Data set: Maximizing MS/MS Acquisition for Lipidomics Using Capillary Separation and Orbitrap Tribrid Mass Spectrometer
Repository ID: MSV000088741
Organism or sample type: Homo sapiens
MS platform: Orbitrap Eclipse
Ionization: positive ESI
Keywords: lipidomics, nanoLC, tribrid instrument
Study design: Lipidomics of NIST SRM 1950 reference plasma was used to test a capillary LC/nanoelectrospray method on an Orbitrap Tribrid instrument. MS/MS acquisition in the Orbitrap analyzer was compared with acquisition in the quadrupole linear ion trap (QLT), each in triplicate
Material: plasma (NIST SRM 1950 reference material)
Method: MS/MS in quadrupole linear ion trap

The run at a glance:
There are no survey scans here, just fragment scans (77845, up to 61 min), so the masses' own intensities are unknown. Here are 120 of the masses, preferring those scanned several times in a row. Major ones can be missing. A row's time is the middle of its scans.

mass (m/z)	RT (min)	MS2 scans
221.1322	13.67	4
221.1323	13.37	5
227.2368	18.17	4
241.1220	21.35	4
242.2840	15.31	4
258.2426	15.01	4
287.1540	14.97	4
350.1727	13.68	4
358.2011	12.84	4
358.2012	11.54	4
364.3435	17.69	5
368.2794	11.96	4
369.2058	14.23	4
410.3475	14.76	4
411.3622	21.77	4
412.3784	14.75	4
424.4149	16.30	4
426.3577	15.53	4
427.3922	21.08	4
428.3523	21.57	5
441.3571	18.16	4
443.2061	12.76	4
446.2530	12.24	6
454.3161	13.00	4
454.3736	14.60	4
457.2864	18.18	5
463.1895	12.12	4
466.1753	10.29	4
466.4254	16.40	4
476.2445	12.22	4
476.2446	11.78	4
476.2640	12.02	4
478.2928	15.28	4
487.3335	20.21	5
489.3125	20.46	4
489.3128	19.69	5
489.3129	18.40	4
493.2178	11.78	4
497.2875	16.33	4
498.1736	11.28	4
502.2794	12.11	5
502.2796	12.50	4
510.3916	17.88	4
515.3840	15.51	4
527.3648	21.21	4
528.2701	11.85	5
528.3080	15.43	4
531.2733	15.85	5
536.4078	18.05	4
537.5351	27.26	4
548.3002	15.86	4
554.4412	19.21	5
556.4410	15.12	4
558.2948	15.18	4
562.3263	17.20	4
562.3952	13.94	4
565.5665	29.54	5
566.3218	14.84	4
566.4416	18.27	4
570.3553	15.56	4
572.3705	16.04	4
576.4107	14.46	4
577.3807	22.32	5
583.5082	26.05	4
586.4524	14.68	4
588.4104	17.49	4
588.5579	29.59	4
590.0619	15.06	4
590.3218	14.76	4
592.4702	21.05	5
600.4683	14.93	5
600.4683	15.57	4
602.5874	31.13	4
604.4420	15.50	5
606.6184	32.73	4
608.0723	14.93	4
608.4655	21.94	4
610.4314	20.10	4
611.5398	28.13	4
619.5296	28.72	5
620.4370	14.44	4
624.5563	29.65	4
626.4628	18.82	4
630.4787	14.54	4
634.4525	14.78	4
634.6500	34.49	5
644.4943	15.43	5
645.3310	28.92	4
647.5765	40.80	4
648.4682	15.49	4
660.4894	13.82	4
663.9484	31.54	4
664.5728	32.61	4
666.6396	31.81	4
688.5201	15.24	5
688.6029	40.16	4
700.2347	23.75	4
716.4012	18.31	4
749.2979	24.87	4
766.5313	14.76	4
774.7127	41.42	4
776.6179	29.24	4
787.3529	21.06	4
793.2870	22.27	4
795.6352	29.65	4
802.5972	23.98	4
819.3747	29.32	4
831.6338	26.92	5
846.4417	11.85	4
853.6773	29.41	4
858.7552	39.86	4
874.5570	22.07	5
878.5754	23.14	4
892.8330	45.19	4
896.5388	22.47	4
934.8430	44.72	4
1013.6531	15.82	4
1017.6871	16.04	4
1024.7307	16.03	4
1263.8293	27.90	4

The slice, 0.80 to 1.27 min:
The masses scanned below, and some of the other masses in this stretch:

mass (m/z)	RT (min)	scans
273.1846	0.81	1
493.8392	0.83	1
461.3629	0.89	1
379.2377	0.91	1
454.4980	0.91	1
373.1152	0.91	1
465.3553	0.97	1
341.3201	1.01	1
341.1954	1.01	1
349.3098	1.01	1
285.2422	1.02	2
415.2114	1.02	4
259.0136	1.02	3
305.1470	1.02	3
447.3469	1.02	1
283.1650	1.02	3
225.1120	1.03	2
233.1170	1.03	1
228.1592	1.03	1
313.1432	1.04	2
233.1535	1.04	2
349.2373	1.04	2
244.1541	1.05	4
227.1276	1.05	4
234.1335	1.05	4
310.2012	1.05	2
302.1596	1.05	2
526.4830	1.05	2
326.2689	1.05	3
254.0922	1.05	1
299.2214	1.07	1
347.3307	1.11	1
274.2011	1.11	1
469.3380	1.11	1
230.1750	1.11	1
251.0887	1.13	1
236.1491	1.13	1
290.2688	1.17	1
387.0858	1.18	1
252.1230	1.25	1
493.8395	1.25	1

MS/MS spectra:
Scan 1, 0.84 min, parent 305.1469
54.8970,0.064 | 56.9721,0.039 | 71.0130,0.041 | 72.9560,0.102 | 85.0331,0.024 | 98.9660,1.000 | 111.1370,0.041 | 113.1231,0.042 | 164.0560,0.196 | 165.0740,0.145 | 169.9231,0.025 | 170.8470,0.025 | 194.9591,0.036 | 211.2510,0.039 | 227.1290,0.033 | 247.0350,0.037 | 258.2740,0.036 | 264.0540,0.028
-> Ion formula probably C14H22N2NaO4+. Another ion of the same compound would help confirm this. Some main peaks are unassigned, so the spectrum may be mixed.

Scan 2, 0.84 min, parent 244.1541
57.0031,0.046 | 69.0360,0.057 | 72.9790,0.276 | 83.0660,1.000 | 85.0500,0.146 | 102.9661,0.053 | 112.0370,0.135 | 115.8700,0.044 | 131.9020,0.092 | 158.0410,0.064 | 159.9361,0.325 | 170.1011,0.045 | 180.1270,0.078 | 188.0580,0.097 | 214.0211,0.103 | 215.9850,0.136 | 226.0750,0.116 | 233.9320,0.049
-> The ion is C12H22NO4+. This scan alone may not settle the call. Some main peaks are unassigned, so the spectrum may be mixed.

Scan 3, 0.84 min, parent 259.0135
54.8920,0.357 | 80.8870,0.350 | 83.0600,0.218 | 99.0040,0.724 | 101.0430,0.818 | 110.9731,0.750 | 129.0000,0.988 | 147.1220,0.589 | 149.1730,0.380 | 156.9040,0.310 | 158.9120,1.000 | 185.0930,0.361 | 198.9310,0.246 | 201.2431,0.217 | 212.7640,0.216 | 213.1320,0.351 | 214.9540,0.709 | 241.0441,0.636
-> Formula: undetermined. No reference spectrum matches.

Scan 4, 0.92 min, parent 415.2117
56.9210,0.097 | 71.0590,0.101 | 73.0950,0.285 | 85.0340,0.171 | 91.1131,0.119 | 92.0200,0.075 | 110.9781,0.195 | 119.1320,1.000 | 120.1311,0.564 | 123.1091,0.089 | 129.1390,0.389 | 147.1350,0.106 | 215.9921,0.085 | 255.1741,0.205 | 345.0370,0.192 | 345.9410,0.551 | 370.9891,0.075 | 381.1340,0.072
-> Ion formula probably C24H31O6+. Some main peaks are unassigned, so the spectrum may be mixed.

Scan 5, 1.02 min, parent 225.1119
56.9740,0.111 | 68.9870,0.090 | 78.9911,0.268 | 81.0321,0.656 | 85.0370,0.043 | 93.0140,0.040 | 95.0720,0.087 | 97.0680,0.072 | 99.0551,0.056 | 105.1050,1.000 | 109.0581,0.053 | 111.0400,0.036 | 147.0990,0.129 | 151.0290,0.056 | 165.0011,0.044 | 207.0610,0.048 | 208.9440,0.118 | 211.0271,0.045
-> The ion is C12H17O4+. This scan alone may not settle the call.

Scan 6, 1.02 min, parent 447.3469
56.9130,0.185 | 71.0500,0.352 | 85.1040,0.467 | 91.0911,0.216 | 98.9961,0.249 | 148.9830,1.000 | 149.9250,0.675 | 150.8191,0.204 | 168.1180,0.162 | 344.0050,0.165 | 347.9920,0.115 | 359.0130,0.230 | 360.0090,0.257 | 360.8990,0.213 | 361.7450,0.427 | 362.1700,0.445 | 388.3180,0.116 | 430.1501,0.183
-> Ion formula probably C28H47O4+. Some main peaks are unassigned, so the spectrum may be mixed.

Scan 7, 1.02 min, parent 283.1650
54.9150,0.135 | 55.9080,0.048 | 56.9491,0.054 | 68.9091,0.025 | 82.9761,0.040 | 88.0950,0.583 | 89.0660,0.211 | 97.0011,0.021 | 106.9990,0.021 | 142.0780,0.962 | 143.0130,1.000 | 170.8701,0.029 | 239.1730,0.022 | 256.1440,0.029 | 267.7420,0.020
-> Ion formula probably C14H23N2O4+. This scan alone may not settle the call.
Candidates for C7H11NO2 [2M+H]+, with the chance of each: 0.24 1-morpholin-4-ylprop-2-en-1-one, C=CC(=O)N1CCOCC1; 0.76 something else
Peak formulas, by exact mass: 142.0780 = C11H10+•

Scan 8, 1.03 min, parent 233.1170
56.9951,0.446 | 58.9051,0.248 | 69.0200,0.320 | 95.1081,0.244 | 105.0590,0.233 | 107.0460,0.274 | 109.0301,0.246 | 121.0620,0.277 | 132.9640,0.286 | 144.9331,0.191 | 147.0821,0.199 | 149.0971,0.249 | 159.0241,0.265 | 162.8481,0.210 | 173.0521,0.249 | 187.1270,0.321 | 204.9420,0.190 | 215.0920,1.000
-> Ion formula probably C14H17O3+. Another ion of the same compound would help confirm this. Some main peaks are unassigned, so the spectrum may be mixed.

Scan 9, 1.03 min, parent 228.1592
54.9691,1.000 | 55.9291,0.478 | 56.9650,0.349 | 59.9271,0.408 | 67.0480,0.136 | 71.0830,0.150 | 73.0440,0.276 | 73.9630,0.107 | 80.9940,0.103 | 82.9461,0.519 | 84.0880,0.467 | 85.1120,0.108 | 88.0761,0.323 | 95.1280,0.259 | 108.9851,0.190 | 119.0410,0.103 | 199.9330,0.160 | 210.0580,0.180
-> Ion formula probably C12H22NO3+. Another ion of the same compound would help confirm this.

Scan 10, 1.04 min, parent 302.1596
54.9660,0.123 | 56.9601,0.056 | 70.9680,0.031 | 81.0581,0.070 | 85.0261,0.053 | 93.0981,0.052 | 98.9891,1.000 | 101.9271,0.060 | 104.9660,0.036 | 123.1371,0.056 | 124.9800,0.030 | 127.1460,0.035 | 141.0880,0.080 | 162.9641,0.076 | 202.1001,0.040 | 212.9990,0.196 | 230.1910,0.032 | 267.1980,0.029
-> Ion formula probably C14H24NO6+. This scan alone may not settle the call. Some main peaks are unassigned, so the spectrum may be mixed.

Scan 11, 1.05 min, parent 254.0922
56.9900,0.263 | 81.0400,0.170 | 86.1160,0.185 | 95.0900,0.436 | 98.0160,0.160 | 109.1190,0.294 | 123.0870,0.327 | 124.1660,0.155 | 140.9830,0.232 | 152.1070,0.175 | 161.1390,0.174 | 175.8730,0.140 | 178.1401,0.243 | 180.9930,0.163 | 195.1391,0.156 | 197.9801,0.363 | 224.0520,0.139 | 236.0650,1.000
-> Formula: undetermined. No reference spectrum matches.

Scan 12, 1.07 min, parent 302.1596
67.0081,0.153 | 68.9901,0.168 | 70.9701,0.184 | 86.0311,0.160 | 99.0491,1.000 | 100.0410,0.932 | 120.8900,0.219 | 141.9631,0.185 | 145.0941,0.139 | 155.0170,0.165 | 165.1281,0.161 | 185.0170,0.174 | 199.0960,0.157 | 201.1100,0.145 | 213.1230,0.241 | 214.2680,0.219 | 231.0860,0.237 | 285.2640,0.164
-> Ion formula probably C14H24NO6+. This scan alone may not settle the call. Some main peaks are unassigned, so the spectrum may be mixed.

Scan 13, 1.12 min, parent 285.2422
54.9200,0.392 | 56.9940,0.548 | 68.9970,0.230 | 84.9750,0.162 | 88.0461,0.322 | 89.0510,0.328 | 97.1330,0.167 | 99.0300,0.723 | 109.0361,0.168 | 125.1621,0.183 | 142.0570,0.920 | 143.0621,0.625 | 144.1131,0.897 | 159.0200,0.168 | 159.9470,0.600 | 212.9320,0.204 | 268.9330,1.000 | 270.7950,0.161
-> Formula: undetermined. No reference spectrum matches.

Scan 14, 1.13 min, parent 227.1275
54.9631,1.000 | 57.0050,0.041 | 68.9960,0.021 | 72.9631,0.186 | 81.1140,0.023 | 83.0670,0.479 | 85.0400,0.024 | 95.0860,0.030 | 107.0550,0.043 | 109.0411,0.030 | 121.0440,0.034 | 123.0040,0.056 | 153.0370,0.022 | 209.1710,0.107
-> The ion is C12H19O4+. This scan alone may not settle the call. Some main peaks are unassigned, so the spectrum may be mixed.

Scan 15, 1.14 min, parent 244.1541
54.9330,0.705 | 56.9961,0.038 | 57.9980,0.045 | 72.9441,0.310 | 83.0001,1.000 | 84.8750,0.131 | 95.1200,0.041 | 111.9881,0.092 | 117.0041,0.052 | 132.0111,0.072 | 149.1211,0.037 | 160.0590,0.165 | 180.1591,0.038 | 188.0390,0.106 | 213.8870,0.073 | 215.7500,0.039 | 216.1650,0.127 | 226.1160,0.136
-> Ion formula probably C12H22NO4+. This scan alone may not settle the call. Some main peaks are unassigned, so the spectrum may be mixed.

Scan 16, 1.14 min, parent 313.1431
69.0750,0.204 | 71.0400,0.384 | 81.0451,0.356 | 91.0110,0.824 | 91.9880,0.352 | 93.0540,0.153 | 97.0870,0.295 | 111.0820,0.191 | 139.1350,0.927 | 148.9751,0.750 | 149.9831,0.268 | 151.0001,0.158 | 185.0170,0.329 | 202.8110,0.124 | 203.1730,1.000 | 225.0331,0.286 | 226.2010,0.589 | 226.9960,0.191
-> Formula: undetermined. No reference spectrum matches.

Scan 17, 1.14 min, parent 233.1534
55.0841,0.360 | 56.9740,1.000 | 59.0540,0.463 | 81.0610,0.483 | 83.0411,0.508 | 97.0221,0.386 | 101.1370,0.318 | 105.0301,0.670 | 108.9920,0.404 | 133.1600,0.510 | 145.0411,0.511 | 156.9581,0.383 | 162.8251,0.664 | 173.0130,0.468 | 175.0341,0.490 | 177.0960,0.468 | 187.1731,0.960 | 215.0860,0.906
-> Formula: undetermined. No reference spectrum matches.

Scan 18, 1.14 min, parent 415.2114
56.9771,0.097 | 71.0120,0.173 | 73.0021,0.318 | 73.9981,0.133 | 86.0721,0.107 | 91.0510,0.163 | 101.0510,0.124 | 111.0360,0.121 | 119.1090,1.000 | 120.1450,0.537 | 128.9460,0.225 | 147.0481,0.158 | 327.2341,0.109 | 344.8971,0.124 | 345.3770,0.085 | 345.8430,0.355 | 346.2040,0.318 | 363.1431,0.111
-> Ion formula probably C24H31O6+. This scan alone may not settle the call. Some main peaks are unassigned, so the spectrum may be mixed.

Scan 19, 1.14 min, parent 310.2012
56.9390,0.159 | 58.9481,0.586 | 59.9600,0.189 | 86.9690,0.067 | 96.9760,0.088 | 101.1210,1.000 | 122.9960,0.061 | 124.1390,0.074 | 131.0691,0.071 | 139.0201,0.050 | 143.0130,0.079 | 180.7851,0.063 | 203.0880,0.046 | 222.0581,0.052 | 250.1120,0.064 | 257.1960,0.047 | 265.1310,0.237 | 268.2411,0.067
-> Ion formula probably C17H28NO4+.

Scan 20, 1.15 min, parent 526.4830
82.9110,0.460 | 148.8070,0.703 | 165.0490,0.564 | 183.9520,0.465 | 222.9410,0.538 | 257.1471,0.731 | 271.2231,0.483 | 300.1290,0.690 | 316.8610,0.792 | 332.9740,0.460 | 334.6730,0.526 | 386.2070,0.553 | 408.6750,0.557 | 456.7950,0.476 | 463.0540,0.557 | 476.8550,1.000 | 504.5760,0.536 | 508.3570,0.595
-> Ion formula probably C32H64NO4+. This scan alone may not settle the call. Some main peaks are unassigned, so the spectrum may be mixed.

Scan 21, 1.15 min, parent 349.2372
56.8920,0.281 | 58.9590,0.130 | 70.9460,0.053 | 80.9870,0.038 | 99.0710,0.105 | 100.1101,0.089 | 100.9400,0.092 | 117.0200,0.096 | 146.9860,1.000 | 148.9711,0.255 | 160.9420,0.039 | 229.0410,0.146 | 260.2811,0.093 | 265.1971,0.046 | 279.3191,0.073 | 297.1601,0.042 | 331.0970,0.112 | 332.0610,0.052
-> The ion is C21H33O4+. This scan alone may not settle the call. Some main peaks are unassigned, so the spectrum may be mixed.

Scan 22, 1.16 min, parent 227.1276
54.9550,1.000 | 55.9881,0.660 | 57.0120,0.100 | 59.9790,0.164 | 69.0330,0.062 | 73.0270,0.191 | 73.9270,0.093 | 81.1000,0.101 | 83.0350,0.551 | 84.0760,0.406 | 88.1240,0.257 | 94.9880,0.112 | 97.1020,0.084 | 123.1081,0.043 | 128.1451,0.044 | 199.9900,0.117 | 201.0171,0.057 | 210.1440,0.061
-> The ion is C12H19O4+. This scan alone may not settle the call. Some main peaks are unassigned, so the spectrum may be mixed.

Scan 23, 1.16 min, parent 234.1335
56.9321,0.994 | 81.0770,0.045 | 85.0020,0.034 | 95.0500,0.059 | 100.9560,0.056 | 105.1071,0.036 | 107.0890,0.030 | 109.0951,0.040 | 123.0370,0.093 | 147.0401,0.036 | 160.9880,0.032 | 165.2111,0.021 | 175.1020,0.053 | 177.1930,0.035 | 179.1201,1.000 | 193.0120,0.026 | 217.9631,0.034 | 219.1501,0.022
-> Ion formula probably C10H20NO5+. Some main peaks are unassigned, so the spectrum may be mixed.

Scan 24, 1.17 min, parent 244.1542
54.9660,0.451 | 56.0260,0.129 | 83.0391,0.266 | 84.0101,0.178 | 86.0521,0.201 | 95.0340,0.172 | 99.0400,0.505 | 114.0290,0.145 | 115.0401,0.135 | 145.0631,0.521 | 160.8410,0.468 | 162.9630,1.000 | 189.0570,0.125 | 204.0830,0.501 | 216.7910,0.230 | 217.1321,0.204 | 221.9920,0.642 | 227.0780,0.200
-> Ion formula probably C12H22NO4+. Some main peaks are unassigned, so the spectrum may be mixed.

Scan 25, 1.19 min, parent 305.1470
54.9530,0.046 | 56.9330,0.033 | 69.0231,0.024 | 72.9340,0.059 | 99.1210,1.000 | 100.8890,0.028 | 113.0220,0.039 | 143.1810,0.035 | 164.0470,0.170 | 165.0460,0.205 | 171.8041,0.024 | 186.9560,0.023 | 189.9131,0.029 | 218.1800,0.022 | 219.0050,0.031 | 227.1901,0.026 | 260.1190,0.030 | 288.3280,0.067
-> Ion formula probably C14H22N2NaO4+. Another ion of the same compound would help confirm this. Some main peaks are unassigned, so the spectrum may be mixed.

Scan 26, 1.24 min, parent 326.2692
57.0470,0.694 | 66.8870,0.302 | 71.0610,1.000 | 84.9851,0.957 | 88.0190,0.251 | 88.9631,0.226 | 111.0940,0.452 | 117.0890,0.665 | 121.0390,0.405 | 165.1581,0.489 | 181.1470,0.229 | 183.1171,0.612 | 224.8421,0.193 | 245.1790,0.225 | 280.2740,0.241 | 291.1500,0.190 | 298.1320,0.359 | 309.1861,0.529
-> Ion formula probably C19H36NO3+. Some main peaks are unassigned, so the spectrum may be mixed.

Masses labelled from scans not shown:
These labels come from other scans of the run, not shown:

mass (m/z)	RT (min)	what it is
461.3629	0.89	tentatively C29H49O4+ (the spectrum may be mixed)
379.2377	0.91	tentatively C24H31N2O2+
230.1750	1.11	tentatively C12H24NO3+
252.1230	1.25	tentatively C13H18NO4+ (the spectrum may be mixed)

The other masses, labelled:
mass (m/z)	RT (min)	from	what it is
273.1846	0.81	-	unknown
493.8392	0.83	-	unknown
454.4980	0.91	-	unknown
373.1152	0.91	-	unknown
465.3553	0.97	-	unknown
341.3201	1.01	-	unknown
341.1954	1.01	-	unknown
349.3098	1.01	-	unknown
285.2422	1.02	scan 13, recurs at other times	unknown (perhaps background, or a peak's tail)
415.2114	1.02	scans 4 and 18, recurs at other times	tentatively C24H31O6+ (the spectrum may be mixed) (perhaps background, or a peak's tail)
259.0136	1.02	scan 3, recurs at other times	unknown (perhaps background, or a peak's tail)
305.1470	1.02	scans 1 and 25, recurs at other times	tentatively C14H22N2NaO4+ (the spectrum may be mixed) (perhaps background, or a peak's tail)
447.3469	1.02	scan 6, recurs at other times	tentatively C28H47O4+ (the spectrum may be mixed) (perhaps background, or a peak's tail)
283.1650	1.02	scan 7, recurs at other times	tentatively C14H23N2O4+ (perhaps background, or a peak's tail)
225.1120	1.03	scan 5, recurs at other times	probably C12H17O4+ (perhaps background, or a peak's tail)
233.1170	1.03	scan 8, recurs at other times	tentatively C14H17O3+ (the spectrum may be mixed) (perhaps background, or a peak's tail)
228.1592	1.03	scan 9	tentatively C12H22NO3+
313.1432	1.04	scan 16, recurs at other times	unknown (perhaps background, or a peak's tail)
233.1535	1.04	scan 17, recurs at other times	unknown (perhaps background, or a peak's tail)
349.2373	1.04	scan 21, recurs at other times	probably C21H33O4+ (the spectrum may be mixed) (perhaps background, or a peak's tail)
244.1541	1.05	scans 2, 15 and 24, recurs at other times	probably C12H22NO4+ (the spectrum may be mixed) (perhaps background, or a peak's tail)
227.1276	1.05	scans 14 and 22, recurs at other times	probably C12H19O4+ (the spectrum may be mixed) (perhaps background, or a peak's tail)
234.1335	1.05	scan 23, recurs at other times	tentatively C10H20NO5+ (the spectrum may be mixed) (perhaps background, or a peak's tail)
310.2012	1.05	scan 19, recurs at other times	tentatively C17H28NO4+ (perhaps background, or a peak's tail)
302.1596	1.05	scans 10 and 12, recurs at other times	tentatively C14H24NO6+ (the spectrum may be mixed) (perhaps background, or a peak's tail)
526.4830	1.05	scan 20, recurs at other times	tentatively C32H64NO4+ (the spectrum may be mixed) (perhaps background, or a peak's tail)
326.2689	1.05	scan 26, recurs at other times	tentatively C19H36NO3+ (the spectrum may be mixed) (perhaps background, or a peak's tail)
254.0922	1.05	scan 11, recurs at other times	unknown (perhaps background, or a peak's tail)
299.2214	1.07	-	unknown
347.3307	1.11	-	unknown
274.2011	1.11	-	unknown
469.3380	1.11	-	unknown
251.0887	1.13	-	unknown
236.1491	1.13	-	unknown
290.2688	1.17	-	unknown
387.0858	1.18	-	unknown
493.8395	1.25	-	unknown